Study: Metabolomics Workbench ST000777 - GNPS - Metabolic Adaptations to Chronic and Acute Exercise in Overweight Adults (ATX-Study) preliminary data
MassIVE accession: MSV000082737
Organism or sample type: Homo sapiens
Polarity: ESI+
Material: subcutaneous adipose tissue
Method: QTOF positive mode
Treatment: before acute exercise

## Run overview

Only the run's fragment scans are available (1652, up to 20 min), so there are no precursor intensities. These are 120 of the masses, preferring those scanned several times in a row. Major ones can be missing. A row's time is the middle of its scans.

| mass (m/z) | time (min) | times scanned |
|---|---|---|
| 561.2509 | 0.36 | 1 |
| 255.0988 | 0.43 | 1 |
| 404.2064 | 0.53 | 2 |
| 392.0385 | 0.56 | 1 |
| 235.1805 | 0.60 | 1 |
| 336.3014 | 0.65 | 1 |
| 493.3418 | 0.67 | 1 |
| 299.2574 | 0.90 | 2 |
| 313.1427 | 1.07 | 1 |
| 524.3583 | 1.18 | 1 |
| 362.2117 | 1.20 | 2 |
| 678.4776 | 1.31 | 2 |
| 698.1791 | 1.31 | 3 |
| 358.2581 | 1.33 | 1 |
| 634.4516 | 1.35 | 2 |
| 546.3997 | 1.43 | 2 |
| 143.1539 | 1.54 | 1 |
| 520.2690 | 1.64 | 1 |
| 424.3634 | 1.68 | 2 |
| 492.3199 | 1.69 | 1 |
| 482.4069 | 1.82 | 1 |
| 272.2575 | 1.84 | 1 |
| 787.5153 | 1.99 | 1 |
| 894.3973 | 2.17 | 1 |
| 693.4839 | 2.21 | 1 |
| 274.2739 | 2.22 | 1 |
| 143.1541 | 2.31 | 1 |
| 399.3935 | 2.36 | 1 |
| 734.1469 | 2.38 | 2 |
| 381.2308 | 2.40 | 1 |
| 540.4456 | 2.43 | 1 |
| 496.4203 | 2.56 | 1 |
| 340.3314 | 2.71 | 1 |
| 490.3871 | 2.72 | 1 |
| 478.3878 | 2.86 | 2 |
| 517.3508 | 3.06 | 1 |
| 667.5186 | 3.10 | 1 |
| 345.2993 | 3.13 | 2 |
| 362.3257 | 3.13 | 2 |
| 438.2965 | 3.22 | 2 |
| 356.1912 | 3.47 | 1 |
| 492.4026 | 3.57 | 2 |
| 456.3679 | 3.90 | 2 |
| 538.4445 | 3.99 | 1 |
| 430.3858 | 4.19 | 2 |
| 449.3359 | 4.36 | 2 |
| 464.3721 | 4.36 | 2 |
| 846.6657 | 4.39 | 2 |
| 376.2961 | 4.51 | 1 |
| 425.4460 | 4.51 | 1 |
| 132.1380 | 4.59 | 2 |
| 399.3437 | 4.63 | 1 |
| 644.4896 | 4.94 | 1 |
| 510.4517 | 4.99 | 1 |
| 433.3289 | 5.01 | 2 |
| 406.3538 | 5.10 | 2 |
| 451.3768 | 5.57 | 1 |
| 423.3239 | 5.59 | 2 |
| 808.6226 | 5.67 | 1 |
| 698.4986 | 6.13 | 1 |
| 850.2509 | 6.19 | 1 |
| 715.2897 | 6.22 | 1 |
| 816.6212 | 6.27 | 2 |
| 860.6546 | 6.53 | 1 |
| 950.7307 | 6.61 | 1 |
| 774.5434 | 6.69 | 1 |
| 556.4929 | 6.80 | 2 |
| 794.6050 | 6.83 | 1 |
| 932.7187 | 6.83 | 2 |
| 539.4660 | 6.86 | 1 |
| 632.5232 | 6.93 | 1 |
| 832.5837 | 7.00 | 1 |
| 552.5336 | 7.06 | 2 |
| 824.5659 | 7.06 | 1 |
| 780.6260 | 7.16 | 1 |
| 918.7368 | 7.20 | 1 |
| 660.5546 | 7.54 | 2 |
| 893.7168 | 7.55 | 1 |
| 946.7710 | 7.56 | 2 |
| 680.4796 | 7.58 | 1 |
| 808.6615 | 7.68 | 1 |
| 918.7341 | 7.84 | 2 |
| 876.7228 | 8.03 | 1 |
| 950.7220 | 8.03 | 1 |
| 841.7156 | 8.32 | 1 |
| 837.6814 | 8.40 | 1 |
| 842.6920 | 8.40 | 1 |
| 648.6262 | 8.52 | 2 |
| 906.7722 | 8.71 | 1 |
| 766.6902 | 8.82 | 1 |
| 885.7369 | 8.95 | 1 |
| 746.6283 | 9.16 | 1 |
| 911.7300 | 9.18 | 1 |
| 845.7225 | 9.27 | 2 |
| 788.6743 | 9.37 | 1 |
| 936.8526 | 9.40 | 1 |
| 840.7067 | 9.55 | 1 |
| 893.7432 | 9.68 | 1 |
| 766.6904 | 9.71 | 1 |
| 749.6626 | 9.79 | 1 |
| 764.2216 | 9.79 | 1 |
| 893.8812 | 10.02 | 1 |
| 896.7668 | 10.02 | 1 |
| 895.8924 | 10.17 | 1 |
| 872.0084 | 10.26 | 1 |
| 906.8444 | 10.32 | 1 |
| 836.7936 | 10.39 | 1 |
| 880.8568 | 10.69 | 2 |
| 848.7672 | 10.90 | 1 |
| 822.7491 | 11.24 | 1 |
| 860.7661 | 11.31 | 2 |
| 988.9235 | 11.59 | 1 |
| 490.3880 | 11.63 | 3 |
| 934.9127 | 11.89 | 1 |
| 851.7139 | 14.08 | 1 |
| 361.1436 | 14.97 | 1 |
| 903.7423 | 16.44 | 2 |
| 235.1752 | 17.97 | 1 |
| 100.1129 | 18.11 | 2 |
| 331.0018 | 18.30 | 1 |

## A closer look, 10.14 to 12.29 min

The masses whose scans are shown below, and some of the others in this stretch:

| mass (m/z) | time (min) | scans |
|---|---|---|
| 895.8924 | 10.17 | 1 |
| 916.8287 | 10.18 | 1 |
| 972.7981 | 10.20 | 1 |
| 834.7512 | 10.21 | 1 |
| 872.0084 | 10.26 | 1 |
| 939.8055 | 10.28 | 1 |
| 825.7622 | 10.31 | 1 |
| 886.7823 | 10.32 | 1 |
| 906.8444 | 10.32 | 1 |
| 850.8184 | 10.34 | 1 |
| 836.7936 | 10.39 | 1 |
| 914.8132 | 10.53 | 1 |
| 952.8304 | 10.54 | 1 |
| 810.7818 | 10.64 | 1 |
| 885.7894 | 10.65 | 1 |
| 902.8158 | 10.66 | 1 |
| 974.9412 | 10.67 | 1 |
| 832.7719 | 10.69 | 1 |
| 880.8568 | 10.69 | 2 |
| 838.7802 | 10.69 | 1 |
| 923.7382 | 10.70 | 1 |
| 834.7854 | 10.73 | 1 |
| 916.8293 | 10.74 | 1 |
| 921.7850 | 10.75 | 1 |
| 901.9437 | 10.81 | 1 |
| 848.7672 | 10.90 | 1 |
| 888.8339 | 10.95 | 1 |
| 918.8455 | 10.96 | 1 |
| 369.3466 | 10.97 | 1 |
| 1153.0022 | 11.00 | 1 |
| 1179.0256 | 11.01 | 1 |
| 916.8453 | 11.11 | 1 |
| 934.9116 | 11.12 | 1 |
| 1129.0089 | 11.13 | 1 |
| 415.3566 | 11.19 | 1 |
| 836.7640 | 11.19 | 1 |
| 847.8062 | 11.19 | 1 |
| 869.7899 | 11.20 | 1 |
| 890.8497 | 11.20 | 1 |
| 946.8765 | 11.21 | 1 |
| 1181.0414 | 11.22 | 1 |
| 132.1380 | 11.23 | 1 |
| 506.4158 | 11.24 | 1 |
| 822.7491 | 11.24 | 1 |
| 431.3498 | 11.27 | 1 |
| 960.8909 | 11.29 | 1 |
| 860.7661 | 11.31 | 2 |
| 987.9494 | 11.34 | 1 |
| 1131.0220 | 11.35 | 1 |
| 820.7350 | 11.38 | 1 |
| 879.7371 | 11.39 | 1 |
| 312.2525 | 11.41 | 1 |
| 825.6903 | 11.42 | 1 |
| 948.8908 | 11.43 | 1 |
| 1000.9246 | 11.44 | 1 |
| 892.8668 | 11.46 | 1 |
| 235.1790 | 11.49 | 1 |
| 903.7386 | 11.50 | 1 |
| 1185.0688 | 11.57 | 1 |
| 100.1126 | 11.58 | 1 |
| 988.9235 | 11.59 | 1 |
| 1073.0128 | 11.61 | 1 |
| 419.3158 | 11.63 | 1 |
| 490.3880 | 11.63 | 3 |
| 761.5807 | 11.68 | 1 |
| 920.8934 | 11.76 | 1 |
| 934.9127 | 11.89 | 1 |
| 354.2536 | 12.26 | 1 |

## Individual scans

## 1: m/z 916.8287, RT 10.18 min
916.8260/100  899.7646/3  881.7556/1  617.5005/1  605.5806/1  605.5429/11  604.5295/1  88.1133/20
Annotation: Composition C58H110NO6+; not identified further. A better scan would help confirm this.

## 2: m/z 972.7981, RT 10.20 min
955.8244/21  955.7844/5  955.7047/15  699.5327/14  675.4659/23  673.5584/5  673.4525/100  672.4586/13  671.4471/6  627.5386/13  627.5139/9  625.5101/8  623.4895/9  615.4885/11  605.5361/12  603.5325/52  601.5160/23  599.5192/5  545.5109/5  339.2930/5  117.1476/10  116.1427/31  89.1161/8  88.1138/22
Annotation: Ion formula probably C63H106NO6+.

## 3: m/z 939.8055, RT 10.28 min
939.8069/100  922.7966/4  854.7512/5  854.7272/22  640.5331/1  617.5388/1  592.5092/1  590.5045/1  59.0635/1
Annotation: Ion formula probably C59H107N2O6+. Another ion of the same compound would help confirm this. (p = 0.60).
Assigned peaks: 939.8069: C59H107N2O6+ precursor; 854.7272: C54H96NO6+ (loss of C5H11N); 640.5331: C41H70NO4+; 592.5092: C40H66NO2+

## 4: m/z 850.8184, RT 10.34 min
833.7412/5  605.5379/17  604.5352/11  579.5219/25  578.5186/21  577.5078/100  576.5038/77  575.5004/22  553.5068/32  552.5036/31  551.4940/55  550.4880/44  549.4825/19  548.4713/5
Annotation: Ion formula probably C54H108NO5+. The call may need more than this one scan.

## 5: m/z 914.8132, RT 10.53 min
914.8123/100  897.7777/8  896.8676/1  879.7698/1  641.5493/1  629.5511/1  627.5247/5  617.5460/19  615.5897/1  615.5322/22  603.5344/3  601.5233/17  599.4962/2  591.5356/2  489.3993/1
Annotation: Composition C58H108NO6+; not identified further.

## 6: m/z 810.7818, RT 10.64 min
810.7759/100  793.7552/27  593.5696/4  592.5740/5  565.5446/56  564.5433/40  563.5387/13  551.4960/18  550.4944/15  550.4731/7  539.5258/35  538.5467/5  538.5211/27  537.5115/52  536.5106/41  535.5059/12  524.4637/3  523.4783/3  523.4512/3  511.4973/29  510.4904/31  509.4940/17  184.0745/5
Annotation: Ion formula probably C51H102NO5+. The selected precursor is its M+2 isotope peak. (p = 0.60)

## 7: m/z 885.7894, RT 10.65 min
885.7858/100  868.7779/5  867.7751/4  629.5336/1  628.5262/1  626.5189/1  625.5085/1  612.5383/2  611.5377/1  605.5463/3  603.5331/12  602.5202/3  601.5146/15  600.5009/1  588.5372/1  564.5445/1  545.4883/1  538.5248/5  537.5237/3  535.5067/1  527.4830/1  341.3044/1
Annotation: Ion formula probably C57H105O6+. Another ion of the same compound would help confirm this.

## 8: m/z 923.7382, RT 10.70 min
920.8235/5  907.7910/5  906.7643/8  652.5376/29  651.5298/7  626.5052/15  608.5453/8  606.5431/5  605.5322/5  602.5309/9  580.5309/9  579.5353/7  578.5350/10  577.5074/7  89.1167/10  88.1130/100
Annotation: Ion formula probably C57H104KO6+. Another ion of the same compound would help confirm this.

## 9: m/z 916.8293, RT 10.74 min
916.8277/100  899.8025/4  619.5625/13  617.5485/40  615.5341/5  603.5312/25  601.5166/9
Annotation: [M+NH4]+ of TG 55:3, C58H106O6 (rule-based lipid annotation).
Assigned peaks: 916.8277: C58H110NO6+ precursor; 899.8025: C58H107O6+ (loss of NH3); 619.5625: C40H75O4+; 617.5485: C40H73O4+; 615.5341: C40H71O4+; 603.5312: C39H71O4+; 601.5166: C39H69O4+

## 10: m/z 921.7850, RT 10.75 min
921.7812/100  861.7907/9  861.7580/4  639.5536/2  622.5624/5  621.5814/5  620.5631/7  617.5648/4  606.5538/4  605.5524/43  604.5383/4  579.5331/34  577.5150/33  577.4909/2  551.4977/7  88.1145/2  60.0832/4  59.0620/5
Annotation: Elutes with scan 9, and the two masses fit one molecule, C58H106O6, as [M+NH4]+ there and [M+Na]+ here. So this ion is probably C58H106NaO6+.
Assigned peaks: 921.7812: C58H106NaO6+ precursor; 622.5624: C41H75NaO2+•; 617.5648: C42H74NaO+; 605.5524: C39H73O4+; 577.5150: C35H70NaO4+; 551.4977: C33H68NaO4+

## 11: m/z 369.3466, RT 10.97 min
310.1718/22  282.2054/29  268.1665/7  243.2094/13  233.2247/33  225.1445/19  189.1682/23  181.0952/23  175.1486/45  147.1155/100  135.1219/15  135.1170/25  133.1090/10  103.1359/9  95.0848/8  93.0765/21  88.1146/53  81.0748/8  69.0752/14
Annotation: Fragments with one fitting formula: 135.1170 C10H15+, 95.0848 C7H11+. No formula scored well. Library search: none.

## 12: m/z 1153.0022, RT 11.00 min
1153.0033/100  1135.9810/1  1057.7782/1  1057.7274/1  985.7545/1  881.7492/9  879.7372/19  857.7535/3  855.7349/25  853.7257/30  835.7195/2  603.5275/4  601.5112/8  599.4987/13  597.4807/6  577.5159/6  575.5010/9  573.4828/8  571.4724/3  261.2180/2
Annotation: Composition C73H134NO8+; not identified further.

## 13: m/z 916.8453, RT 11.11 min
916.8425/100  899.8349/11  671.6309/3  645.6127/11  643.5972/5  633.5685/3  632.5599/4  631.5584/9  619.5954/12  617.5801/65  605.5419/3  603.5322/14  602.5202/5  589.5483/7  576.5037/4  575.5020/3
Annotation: Ion formula probably C59H112NO5+. The selected precursor is its M+2 isotope peak.

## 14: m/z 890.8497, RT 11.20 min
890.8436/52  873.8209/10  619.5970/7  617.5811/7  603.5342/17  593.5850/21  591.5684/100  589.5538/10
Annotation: No formula scored well. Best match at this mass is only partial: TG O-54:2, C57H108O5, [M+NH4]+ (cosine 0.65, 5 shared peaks).

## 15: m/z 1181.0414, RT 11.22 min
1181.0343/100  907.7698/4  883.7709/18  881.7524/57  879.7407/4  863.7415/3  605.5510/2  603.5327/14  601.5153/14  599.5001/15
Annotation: Ion formula probably C75H138NO8+.

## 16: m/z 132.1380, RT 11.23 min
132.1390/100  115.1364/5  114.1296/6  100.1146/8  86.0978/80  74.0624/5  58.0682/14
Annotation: Composition C7H18NO+; not identified further. A better scan would help confirm this.

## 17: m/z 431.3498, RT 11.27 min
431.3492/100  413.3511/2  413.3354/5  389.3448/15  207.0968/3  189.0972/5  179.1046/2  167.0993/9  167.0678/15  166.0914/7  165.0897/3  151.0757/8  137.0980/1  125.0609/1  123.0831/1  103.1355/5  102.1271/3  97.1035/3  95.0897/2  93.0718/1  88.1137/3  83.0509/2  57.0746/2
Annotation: Ion formula probably C28H47O3+.

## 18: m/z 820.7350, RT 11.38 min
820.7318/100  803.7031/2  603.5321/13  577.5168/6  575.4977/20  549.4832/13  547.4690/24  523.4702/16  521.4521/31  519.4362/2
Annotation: Lipid: TG 48:2 (C51H94O6, [M+NH4]+).
Assigned peaks: 820.7318: C51H98NO6+ precursor; 603.5321: C39H71O4+; 577.5168: C37H69O4+; 547.4690: C35H63O4+; 523.4702: C33H63O4+

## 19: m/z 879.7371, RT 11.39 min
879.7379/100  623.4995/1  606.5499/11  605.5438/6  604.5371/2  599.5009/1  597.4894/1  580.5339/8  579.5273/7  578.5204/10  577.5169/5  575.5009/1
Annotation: Ion formula probably C55H100NaO6+. The call may need more than this one scan.

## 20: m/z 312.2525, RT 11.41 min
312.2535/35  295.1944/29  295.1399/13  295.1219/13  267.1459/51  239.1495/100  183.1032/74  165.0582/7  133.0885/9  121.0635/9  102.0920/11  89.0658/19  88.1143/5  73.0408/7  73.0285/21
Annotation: Composition C18H34NO3+; not identified further.

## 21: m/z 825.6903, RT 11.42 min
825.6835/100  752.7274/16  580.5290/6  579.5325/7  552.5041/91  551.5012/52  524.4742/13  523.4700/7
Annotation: Appears at about the same time as scan 18, and together they fit one molecule, C51H94O6, as [M+NH4]+ there and [M+Na]+ here. The ion is then C51H94NaO6+.

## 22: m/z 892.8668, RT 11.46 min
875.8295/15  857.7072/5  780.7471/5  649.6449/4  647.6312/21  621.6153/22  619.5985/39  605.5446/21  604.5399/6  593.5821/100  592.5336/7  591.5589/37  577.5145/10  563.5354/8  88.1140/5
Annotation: Composition C57H114NO5+; not identified further.

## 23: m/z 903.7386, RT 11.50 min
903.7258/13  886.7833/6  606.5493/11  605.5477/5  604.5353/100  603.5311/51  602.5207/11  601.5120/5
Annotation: Composition C57H100NaO6+; not identified further. Another ion of the same compound would help confirm this.

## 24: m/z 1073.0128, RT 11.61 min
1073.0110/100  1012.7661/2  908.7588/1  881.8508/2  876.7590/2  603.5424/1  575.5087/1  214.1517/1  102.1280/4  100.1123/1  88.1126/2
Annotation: Fragments with one fitting formula: 102.1280 C6H16N+, 100.1123 C6H14N+, 88.1126 C5H14N+. No formula scored well. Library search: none.

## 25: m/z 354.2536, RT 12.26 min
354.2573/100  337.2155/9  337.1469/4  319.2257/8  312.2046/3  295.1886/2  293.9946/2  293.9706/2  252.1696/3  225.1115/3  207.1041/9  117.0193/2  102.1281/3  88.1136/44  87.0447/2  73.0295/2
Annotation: Fragments with one fitting formula: 102.1281 C6H16N+, 87.0447 C4H7O2+. No formula scored well. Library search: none.

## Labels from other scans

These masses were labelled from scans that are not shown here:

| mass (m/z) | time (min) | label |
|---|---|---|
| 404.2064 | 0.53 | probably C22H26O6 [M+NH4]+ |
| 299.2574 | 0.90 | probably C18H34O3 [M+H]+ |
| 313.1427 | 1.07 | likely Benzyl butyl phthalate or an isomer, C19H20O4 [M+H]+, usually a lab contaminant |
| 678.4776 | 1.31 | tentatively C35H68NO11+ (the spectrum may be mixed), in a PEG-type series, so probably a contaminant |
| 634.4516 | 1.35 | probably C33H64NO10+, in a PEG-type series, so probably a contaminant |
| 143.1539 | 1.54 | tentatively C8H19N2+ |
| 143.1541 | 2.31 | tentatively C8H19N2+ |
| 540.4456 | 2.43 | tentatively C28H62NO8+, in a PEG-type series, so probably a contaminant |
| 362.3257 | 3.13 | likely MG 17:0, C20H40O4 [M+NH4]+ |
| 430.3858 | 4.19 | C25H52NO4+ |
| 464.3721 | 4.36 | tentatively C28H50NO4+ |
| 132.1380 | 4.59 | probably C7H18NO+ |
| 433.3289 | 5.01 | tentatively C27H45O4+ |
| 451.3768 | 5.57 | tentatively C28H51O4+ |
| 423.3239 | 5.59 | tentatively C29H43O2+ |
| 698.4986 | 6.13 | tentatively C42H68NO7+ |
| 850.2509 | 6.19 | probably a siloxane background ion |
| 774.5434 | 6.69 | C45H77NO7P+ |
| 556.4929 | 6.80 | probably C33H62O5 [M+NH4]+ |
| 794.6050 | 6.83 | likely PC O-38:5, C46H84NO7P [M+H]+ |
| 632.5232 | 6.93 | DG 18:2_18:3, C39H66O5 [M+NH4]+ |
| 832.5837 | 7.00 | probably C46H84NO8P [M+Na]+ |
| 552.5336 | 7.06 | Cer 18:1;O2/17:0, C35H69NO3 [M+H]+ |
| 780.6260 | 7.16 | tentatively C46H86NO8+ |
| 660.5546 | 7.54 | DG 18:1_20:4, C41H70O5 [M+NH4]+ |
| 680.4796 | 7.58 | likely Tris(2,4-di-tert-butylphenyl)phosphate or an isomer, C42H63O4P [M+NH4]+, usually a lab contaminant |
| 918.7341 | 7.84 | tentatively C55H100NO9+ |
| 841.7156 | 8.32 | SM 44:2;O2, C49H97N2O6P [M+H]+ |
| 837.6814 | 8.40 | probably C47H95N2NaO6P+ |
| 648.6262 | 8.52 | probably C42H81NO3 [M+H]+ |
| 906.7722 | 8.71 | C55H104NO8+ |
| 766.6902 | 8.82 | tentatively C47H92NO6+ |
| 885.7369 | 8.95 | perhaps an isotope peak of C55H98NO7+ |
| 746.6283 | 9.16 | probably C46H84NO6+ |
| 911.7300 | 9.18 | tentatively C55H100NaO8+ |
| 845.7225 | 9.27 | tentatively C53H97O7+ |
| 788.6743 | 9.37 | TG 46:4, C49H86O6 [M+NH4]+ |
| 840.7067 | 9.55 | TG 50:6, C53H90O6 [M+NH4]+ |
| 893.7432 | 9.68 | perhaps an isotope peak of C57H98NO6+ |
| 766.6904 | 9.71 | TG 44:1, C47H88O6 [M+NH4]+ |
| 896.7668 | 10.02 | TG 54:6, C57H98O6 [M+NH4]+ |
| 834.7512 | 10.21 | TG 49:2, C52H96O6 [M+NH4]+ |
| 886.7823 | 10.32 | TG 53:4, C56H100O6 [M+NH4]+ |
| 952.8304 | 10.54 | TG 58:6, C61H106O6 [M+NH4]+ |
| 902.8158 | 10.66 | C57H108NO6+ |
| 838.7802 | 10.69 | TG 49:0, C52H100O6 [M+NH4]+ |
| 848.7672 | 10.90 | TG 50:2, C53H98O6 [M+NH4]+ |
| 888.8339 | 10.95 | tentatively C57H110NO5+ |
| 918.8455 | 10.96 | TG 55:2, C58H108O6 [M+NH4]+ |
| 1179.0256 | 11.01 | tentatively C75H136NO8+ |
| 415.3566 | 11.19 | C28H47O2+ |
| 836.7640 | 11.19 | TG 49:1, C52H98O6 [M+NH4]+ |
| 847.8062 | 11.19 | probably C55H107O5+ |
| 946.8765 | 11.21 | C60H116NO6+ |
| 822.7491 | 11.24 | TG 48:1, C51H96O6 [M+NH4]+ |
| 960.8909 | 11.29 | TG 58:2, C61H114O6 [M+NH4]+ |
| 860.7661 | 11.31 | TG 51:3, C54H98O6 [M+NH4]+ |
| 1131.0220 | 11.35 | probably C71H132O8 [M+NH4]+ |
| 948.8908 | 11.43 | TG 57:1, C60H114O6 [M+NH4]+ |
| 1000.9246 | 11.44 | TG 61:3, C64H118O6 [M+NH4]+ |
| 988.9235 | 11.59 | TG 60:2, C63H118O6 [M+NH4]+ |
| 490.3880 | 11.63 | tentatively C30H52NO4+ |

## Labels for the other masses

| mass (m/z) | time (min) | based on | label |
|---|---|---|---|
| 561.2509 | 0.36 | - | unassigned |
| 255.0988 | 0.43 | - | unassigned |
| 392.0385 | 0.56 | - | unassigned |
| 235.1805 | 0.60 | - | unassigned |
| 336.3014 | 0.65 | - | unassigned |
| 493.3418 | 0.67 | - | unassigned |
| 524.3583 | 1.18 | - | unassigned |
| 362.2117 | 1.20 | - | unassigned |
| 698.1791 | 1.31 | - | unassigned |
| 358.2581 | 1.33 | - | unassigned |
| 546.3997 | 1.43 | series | probably a PEG-type polymer or detergent, one of a series with steps of C2H4O |
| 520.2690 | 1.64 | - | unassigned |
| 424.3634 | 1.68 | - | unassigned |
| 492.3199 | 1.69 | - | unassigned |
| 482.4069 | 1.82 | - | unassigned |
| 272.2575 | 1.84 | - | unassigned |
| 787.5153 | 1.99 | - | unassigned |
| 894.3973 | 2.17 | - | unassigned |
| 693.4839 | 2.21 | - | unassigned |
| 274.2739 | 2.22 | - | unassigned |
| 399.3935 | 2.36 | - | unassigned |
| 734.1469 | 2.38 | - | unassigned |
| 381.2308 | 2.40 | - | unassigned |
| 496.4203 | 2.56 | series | probably a PEG-type polymer or detergent, one of a series with steps of C2H4O |
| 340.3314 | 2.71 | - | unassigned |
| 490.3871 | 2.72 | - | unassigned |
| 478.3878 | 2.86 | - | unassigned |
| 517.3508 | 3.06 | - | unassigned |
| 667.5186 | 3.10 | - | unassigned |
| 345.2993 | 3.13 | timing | probably [M+H]+ of the molecule that gives 362.3257 (likely MG 17:0) |
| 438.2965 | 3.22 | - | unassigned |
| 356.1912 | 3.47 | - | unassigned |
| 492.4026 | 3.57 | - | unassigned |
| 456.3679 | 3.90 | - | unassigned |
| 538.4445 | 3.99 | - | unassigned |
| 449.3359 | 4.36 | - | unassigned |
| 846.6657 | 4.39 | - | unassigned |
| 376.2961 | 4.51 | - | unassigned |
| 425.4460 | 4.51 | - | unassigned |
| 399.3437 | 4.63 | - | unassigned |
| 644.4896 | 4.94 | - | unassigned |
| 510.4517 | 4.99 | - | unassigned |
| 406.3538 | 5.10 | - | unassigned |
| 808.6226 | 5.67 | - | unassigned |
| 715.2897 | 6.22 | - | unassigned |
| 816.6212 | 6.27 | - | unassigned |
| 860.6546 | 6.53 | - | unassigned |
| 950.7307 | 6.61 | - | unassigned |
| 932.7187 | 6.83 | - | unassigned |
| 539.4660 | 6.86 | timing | probably [M+H]+ of the molecule that gives 556.4929 (C33H62O5) |
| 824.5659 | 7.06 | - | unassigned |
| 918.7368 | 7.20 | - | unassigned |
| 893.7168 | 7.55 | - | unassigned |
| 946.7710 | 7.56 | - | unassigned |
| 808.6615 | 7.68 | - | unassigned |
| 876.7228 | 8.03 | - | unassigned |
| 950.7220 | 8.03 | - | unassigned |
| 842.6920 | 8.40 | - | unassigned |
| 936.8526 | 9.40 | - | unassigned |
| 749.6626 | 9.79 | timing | probably [M+H]+ of the molecule that gives 766.6904 (TG 44:1) |
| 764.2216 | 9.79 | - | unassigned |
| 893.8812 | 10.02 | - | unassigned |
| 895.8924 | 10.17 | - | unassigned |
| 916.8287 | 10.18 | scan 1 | probably C58H110NO6+ |
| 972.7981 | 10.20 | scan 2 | tentatively C63H106NO6+ |
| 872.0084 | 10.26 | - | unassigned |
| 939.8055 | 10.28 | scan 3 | tentatively C59H107N2O6+ |
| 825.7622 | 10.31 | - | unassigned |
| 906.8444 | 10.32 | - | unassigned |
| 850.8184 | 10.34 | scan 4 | tentatively C54H108NO5+ |
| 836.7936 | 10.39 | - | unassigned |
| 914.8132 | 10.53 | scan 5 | probably C58H108NO6+ |
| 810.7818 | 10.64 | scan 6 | perhaps an isotope peak of C51H102NO5+ |
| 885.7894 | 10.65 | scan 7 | tentatively C57H105O6+ |
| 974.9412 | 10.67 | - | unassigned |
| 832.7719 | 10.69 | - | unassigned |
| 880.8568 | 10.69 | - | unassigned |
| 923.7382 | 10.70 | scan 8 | tentatively C57H104KO6+ |
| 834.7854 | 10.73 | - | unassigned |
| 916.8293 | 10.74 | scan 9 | TG 55:3, C58H106O6 [M+NH4]+ |
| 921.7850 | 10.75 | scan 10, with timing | probably [M+Na]+ of the molecule that gives 916.8293 (TG 55:3) |
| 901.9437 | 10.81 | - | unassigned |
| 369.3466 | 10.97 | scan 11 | unassigned |
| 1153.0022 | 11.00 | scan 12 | probably C73H134NO8+ |
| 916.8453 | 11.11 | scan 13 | perhaps an isotope peak of C59H112NO5+ |
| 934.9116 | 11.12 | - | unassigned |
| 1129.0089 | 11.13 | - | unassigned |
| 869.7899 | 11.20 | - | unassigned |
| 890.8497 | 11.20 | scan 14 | unassigned |
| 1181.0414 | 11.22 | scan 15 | tentatively C75H138NO8+ |
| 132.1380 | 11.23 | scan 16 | probably C7H18NO+ |
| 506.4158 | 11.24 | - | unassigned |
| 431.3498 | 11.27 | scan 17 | tentatively C28H47O3+ |
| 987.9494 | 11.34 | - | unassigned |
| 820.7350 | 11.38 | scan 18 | TG 48:2, C51H94O6 [M+NH4]+ |
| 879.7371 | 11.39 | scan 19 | tentatively C55H100NaO6+ |
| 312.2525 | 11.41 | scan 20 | probably C18H34NO3+ |
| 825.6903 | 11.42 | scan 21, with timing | probably [M+Na]+ of the molecule that gives 820.7350 (TG 48:2) |
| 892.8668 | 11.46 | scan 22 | probably C57H114NO5+ |
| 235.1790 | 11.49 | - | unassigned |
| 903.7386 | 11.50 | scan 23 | probably C57H100NaO6+ |
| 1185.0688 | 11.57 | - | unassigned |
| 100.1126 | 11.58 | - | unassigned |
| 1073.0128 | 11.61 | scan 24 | unassigned |
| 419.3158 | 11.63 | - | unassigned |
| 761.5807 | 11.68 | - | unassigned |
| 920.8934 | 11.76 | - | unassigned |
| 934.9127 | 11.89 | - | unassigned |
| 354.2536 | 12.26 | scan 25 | unassigned |
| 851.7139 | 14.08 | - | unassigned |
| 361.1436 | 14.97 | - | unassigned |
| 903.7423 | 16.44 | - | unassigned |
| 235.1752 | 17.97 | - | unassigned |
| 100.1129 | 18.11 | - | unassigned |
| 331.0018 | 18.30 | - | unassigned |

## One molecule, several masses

- At 3.13 min, 2 masses probably come from one molecule, likely MG 17:0 (C20H40O4): 362.3257 [M+NH4]+ and 345.2993 [M+H]+.
- At 6.80 min, 2 masses probably come from one molecule, C33H62O5: 556.4929 [M+NH4]+ and 539.4660 [M+H]+.
- At 9.71 min, 2 masses probably come from one molecule, TG 44:1 (C47H88O6): 766.6904 [M+NH4]+ and 749.6626 [M+H]+.
- At 10.74 min, 2 masses probably come from one molecule, TG 55:3 (C58H106O6): 916.8293 [M+NH4]+ and 921.7850 [M+Na]+.
- At 11.38 min, 2 masses probably come from one molecule, TG 48:2 (C51H94O6): 820.7350 [M+NH4]+ and 825.6903 [M+Na]+.